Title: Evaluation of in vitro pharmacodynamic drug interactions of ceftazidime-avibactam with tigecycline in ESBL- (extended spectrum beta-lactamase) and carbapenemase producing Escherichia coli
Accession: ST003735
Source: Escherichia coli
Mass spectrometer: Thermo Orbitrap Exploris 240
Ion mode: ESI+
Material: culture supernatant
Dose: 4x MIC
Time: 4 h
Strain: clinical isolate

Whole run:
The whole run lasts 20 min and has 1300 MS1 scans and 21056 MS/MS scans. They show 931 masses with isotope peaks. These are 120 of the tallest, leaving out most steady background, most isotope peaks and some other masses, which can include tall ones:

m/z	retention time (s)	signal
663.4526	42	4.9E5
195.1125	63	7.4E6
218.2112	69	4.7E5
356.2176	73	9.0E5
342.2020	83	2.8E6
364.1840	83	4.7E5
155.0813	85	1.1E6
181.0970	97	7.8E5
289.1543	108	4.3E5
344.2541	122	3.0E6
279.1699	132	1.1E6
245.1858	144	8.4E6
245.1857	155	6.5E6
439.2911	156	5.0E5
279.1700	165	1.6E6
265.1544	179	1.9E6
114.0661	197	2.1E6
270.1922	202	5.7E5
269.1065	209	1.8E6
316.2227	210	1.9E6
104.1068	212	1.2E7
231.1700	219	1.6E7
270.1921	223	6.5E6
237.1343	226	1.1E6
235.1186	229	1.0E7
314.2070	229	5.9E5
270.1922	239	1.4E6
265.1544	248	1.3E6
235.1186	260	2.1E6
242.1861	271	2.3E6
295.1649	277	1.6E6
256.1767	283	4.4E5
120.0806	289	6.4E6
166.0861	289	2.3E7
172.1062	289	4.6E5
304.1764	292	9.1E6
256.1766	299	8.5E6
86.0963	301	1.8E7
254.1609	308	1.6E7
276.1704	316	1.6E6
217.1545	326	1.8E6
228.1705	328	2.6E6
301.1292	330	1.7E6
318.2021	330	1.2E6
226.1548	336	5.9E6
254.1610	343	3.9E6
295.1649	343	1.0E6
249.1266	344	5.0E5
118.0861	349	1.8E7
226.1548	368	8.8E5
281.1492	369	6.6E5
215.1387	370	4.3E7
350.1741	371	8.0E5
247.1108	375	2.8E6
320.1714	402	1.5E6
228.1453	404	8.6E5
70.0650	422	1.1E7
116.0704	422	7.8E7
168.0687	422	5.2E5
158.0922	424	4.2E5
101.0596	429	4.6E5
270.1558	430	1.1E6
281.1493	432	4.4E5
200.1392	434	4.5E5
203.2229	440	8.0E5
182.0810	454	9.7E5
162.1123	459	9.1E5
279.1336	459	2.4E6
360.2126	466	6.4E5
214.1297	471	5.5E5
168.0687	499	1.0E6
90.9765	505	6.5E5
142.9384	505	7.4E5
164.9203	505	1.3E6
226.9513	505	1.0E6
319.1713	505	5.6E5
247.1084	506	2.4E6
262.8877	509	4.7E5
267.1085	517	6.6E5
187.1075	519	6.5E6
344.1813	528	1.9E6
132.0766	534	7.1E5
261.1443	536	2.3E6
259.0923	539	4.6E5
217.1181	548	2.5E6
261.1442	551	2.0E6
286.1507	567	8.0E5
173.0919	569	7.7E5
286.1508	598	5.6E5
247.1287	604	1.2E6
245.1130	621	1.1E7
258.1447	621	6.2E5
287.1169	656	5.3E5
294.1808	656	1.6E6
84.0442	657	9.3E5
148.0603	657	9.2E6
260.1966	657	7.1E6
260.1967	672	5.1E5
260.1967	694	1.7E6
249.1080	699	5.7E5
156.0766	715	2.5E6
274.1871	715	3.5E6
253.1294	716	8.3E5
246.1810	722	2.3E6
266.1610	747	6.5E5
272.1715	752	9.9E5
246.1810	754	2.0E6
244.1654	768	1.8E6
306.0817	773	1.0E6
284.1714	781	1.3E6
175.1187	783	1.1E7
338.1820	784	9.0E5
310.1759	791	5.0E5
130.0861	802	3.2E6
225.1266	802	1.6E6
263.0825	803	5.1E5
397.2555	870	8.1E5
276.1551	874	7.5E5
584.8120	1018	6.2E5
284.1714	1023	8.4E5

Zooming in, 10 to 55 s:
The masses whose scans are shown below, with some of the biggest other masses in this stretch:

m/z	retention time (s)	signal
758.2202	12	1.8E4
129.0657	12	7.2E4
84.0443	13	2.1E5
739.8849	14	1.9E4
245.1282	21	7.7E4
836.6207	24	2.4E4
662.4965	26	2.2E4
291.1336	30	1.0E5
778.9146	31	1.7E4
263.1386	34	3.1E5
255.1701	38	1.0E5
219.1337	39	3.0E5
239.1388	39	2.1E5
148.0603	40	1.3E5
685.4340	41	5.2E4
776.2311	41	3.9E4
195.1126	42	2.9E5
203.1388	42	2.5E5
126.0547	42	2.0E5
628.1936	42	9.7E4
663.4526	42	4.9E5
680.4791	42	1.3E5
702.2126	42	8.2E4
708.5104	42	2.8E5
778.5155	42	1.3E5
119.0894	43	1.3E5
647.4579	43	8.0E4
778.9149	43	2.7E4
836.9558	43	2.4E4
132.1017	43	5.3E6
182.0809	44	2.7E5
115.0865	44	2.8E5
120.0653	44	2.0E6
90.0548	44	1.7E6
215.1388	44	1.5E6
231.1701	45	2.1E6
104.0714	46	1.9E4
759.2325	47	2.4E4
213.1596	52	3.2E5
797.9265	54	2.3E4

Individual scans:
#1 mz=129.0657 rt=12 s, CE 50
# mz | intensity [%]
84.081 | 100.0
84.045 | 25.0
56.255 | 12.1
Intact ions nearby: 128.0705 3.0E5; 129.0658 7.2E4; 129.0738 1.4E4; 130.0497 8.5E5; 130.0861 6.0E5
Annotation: Ion formula probably C5H9N2O2+. Some main peaks are unassigned, so the spectrum may be mixed. The spectrum may be mixed.

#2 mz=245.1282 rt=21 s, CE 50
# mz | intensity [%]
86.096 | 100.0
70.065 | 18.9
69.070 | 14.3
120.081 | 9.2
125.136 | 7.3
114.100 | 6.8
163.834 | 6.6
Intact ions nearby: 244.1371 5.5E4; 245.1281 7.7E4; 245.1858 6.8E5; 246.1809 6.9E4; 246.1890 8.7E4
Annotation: cyclo(L-Phe-D-Pro), O=C1NC(Cc2ccccc2)C(=O)N2CCCC12 or a close isomer (C14H16N2O2, [M+H]+). Likely class: Carboxylic acids and derivatives.
Peak formulas, by exact mass: 69.070 C5H9+ (C9H8N2O2 lost); 70.065 C4H8N+ (C10H9NO2 lost); 86.096 C5H12N+ (C9H5NO2 lost); 120.081 C8H10N+ (C6H7NO2 lost)
Structure candidates for C14H16N2O2 [M+H]+, most likely first: 0.46 cyclo(L-Phe-D-Pro), O=C1NC(Cc2ccccc2)C(=O)N2CCCC12; 0.54 something else

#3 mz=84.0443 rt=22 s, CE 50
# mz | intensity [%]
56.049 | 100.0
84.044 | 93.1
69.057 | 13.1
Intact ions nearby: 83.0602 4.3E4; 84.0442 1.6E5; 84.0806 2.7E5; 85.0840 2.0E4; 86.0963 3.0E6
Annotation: The ion is C4H6NO+.
Peak formulas, by exact mass: 56.049 C3H6N+ (CO lost); 84.044 precursor

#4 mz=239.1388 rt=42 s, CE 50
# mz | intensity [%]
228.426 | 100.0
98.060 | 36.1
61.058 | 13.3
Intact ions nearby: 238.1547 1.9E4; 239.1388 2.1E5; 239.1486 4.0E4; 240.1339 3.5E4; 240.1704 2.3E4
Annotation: The ion is C12H19N2O3+. This scan alone may not settle the call. Some main peaks are unassigned, so the spectrum may be mixed.

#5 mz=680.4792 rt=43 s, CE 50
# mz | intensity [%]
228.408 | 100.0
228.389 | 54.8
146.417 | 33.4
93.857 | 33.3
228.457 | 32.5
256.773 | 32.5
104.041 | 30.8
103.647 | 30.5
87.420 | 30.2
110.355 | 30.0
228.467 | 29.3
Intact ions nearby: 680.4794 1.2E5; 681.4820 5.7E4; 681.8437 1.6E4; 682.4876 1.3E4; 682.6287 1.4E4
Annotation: Ion formula probably C42H67NO4P+. This scan alone may not settle the call. Some main peaks are unassigned, so the spectrum may be mixed.

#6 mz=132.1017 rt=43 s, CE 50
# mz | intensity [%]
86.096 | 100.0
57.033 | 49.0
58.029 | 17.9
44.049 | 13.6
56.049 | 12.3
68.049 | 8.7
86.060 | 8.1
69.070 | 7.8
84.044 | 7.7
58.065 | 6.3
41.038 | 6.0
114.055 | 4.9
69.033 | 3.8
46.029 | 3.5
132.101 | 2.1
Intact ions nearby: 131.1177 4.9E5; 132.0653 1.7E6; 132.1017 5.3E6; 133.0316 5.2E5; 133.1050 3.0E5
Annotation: [M+H]+ of C6H13NO2; probably Leucine, CC(C)CC(N)C(=O)O or a near isomer. Likely class: Carboxylic acids and derivatives.
Peak formulas, by exact mass: 41.038 C3H5+ (C3H9NO2 lost); 44.049 C2H6N+ (C4H8O2 lost); 56.049 C3H6N+ (C3H8O2 lost); 57.033 C3H5O+ (C3H9NO lost); 58.029 C2H4NO+ (C4H10O lost); 58.065 C3H8N+ (C3H6O2 lost); 68.049 C4H6N+; 69.070 C5H9+ (CH5NO2 lost); 84.044 C4H6NO+; 86.060 C4H8NO+ (C2H6O lost); 86.096 C5H12N+ (CH2O2 lost); 132.101 precursor

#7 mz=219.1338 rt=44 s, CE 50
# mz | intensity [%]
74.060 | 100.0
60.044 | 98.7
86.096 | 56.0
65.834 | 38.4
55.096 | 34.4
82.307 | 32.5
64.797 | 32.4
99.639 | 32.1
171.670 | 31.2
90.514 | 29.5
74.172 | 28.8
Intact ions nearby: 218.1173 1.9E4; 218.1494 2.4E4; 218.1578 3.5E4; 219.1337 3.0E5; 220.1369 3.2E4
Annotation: The ion is C9H19N2O4+. Some main peaks are unassigned, so the spectrum may be mixed.

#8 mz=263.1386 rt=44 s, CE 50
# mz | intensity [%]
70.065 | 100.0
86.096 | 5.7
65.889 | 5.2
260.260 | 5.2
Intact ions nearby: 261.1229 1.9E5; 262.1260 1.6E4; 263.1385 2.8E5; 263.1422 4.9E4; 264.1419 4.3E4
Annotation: Ion formula probably C14H19N2O3+.
Peak formulas, by exact mass: 70.065 C4H8N+ (C10H11NO3 lost); 86.096 C5H12N+ (C9H7NO3 lost)

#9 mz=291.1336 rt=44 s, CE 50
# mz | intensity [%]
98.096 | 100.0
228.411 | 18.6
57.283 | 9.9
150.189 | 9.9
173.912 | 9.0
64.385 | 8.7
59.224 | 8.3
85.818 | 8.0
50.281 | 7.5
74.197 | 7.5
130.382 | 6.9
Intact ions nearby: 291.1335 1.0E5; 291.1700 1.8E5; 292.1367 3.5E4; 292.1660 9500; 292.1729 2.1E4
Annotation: Ion formula probably C15H19N2O4+. The spectrum may be mixed.
Peak formulas, by exact mass: 98.096 C6H12N+ (C9H7NO4 lost)

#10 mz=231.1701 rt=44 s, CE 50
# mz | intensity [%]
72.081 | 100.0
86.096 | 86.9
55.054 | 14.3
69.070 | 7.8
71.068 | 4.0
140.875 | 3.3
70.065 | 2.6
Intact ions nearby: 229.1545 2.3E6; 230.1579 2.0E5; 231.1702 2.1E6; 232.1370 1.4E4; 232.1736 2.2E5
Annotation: Tentatively ValylIsoleucine, CCC(C)C(NC(=O)C(N)C(C)C)C(=O)O or a related isomer (C11H22N2O3, [M+H]+). Likely class: Carboxylic acids and derivatives.
Peak formulas, by exact mass: 55.054 C4H7+ (C7H16N2O3 lost); 69.070 C5H9+ (C6H14N2O3 lost); 72.081 C4H10N+ (C7H13NO3 lost); 86.096 C5H12N+ (C6H11NO3 lost)

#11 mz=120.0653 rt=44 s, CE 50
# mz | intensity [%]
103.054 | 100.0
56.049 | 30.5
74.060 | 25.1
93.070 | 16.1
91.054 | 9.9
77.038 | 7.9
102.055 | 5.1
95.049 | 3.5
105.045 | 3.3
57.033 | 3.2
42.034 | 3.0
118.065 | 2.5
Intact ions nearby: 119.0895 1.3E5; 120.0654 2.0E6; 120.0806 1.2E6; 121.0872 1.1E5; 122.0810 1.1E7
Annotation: The ion is C4H10NO3+.

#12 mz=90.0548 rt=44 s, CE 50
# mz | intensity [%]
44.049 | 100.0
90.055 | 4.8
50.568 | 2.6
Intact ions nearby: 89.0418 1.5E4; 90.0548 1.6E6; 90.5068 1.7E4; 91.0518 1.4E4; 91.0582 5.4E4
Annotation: The ion is C3H8NO2+. This scan alone may not settle the call.
Peak formulas, by exact mass: 44.049 C2H6N+ (CH2O2 lost); 90.055 precursor
Structure candidates for C3H7NO2 [M+H]+, most likely first: 0.23 Alanine, CC(N)C(=O)O; 0.03 Sarcosine, CNCC(=O)O; 0.03 beta-Alanine, NCCC(=O)O; 0.71 something else

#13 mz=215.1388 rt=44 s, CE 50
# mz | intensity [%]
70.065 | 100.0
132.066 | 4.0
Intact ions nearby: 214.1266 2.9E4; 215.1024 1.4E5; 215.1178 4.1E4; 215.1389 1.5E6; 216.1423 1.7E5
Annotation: [M+H]+ of C10H18N2O3; probably H-Pro-Val-OH, CC(C)C(NC(=O)C1CCCN1)C(=O)O or a near isomer. Likely class: Carboxylic acids and derivatives.
Peak formulas, by exact mass: 70.065 C4H8N+ (C6H11NO3 lost)

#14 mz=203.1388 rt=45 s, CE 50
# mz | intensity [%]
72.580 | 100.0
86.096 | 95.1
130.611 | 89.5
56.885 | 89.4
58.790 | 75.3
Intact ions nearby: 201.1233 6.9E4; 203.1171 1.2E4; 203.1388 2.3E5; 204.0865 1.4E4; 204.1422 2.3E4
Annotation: The ion is C9H19N2O3+. This scan alone may not settle the call. Some main peaks are unassigned, so the spectrum may be mixed.

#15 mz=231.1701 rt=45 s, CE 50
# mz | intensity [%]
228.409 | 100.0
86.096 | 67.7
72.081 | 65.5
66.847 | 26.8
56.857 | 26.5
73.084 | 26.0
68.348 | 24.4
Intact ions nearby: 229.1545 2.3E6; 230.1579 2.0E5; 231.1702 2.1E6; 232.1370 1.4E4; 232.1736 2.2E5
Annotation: The ion is C11H23N2O3+. Some main peaks are unassigned, so the spectrum may be mixed.

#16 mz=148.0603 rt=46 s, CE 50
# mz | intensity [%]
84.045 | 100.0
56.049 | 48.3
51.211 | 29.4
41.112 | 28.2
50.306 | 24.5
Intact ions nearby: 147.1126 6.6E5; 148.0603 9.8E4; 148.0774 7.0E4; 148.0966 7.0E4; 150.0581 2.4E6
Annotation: [M+H]+ of C5H9NO4; probably glutamic acid, NC(CCC(=O)O)C(=O)O or a near isomer. Likely class: Carboxylic acids and derivatives. The spectrum may be mixed.
Peak formulas, by exact mass: 56.049 C3H6N+ (C2H4O4 lost); 84.045 C4H6NO+ (CH2O2 + H2O lost)
Structure candidates for C5H9NO4 [M+H]+, most likely first: 0.46 glutamic acid, NC(CCC(=O)O)C(=O)O; 0.54 something else

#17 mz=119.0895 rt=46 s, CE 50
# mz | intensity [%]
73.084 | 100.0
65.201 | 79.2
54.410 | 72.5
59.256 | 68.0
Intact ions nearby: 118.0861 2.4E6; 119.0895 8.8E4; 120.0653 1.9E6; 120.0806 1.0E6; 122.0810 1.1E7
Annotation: Ion formula probably C5H12NO2+. What was isolated is the M+1 isotope of that ion.

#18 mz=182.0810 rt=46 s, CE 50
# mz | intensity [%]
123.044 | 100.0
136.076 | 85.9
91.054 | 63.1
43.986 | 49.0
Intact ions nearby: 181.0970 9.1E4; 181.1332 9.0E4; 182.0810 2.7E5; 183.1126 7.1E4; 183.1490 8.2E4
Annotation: C9H12NO3+; most likely C9H11NO3 as [M+H]+. No structure assigned.
Peak formulas, by exact mass: 91.054 C7H7+ (C2H5NO3 lost); 123.044 C7H7O2+ (C2H5NO lost); 136.076 C8H10NO+ (CH2O2 lost)
Structure candidates for C9H11NO3 [M+H]+, most likely first: 0.26 Tyrosine, NC(Cc1ccc(O)cc1)C(=O)O; 0.07 3-Hydroxyphenylalanine, NC(Cc1cccc(O)c1)C(=O)O; 0.03 o-Tyrosine, NC(Cc1ccccc1O)C(=O)O; 0.64 something else

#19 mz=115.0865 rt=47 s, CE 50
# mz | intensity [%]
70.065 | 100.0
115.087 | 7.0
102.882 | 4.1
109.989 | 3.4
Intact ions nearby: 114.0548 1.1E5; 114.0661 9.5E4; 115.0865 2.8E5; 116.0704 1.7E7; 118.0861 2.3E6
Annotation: C5H11N2O+; most likely C5H10N2O as [M+H]+. No structure assigned. Likely class: Carboxylic acids and derivatives.
Peak formulas, by exact mass: 70.065 C4H8N+ (CH3NO lost); 115.087 precursor
Structure candidates for C5H10N2O [M+H]+, most likely first: 0.25 prolinamide, NC(=O)C1CCCN1; 0.04 3-aminopiperidin-2-one, NC1CCCNC1=O; 0.71 something else

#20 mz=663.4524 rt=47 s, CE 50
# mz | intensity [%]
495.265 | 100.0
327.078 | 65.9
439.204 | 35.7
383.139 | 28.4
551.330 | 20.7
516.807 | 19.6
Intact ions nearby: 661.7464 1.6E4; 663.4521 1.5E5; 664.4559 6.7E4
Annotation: [M+H]+ of C42H63O4P; probably Tris(2,4-di-tert-butylphenyl)phosphate, CC(C)(C)c1ccc(OP(=O)(Oc2ccc(C(C)(C)C)cc2C(C)(C)C)Oc2ccc(C(C)(C)C)cc2C(C)(C)C)c(C(C)(C)C)c1 or a near isomer. Likely class: Organic phosphoric acids and derivatives.
Peak formulas, by exact mass: 327.078 C18H16O4P+; 439.204 C26H32O4P+; 495.265 C30H40O4P+ (C12H24 lost)
Structure candidates for C42H63O4P [M+H]+, most likely first: 0.42 Tris(2,4-di-tert-butylphenyl)phosphate, CC(C)(C)c1ccc(OP(=O)(Oc2ccc(C(C)(C)C)cc2C(C)(C)C)Oc2ccc(C(C)(C)C)cc2C(C)(C)C)c(C(C)(C)C)c1; 0.03 tris(3,5-ditert-butylphenyl) phosphate, CC(C)(C)c1cc(OP(=O)(Oc2cc(C(C)(C)C)cc(C(C)(C)C)c2)Oc2cc(C(C)(C)C)cc(C(C)(C)C)c2)cc(C(C)(C)C)c1; 0.55 something else

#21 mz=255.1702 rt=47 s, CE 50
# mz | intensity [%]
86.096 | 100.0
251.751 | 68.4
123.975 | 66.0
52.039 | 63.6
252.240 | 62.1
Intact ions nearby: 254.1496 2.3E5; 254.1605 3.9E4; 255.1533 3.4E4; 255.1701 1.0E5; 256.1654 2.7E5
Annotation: The ion is C13H23N2O3+. This scan alone may not settle the call. Some main peaks are unassigned, so the spectrum may be mixed.

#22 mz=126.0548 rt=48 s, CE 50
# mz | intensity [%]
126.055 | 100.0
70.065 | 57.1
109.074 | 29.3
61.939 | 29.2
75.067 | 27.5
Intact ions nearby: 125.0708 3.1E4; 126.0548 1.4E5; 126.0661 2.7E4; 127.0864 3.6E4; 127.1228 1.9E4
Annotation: The ion is C6H8NO2+.

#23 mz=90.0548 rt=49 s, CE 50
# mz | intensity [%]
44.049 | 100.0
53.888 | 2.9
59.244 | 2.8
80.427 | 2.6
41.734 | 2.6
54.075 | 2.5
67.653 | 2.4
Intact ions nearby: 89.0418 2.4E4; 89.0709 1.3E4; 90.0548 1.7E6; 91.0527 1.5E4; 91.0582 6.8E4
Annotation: C3H8NO2+; most likely C3H7NO2 as [M+H]+. No structure assigned. This scan alone may not settle the call.
Peak formulas, by exact mass: 44.049 C2H6N+ (CH2O2 lost)
Structure candidates for C3H7NO2 [M+H]+, most likely first: 0.31 Alanine, CC(N)C(=O)O; 0.03 Sarcosine, CNCC(=O)O; 0.03 beta-Alanine, NCCC(=O)O; 0.63 something else

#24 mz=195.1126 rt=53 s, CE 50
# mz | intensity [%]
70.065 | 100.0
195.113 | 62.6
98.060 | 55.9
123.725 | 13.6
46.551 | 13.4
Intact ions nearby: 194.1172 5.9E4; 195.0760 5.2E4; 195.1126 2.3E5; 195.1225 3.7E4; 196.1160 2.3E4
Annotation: The ion is C10H15N2O2+.
Peak formulas, by exact mass: 70.065 C4H8N+ (C6H7NO2 lost); 98.060 C5H8NO+ (C5H7NO lost); 195.113 precursor

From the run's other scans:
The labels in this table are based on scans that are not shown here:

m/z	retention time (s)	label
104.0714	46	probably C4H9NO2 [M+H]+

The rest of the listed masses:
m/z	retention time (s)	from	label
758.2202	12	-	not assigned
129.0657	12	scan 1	tentatively C5H9N2O2+ (the spectrum may be mixed)
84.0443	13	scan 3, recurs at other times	C4H6NO+ (perhaps background, or a peak's tail)
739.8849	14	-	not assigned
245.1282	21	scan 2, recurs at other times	cyclo(L-Phe-D-Pro) or an isomer, C14H16N2O2 [M+H]+ (perhaps background, or a peak's tail)
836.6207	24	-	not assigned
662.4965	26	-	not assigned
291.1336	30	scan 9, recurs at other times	tentatively C15H19N2O4+ (the spectrum may be mixed) (perhaps background, or a peak's tail)
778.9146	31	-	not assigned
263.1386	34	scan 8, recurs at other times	tentatively C14H19N2O3+ (perhaps background, or a peak's tail)
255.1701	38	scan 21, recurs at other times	probably C13H23N2O3+ (the spectrum may be mixed) (perhaps background, or a peak's tail)
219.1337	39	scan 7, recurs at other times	probably C9H19N2O4+ (the spectrum may be mixed) (perhaps background, or a peak's tail)
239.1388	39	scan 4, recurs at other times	probably C12H19N2O3+ (the spectrum may be mixed) (perhaps background, or a peak's tail)
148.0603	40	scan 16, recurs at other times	likely glutamic acid or an isomer, C5H9NO4 [M+H]+ (the spectrum may be mixed) (perhaps background, or a peak's tail)
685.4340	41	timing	probably [M+Na]+ of the molecule that gives 663.4526 (likely Tris(2,4-di-tert-butylphenyl)phosphate or an isomer), usually a lab contaminant
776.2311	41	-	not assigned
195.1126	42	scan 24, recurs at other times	C10H15N2O2+ (perhaps background, or a peak's tail)
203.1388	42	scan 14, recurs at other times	probably C9H19N2O3+ (the spectrum may be mixed) (perhaps background, or a peak's tail)
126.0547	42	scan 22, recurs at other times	probably C6H8NO2+ (perhaps background, or a peak's tail)
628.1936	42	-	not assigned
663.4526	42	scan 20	likely Tris(2,4-di-tert-butylphenyl)phosphate or an isomer, C42H63O4P [M+H]+, usually a lab contaminant
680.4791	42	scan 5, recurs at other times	tentatively C42H67NO4P+ (the spectrum may be mixed) (perhaps background, or a peak's tail)
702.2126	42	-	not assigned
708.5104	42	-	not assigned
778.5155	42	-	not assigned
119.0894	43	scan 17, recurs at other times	perhaps an isotope peak of C5H12NO2+ (perhaps background, or a peak's tail)
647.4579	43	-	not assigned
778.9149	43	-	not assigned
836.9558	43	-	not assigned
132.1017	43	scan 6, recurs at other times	likely Leucine or an isomer, C6H13NO2 [M+H]+ (perhaps background, or a peak's tail)
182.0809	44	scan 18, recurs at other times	probably C9H11NO3 [M+H]+ (perhaps background, or a peak's tail)
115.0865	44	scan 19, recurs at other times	probably C5H10N2O [M+H]+ (perhaps background, or a peak's tail)
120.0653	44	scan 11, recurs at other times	probably C4H10NO3+ (perhaps background, or a peak's tail)
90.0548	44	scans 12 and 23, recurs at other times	probably C3H7NO2 [M+H]+ (perhaps background, or a peak's tail)
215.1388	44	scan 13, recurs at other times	likely H-Pro-Val-OH or an isomer, C10H18N2O3 [M+H]+ (perhaps background, or a peak's tail)
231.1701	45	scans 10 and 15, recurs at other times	tentatively ValylIsoleucine or an isomer, C11H22N2O3 [M+H]+ (perhaps background, or a peak's tail)
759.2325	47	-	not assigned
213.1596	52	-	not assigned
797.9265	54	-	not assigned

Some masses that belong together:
- At 42 s, 2 masses probably come from one molecule, likely Tris(2,4-di-tert-butylphenyl)phosphate or an isomer (C42H63O4P), usually a lab contaminant: 663.4526 [M+H]+ and 685.4340 [M+Na]+.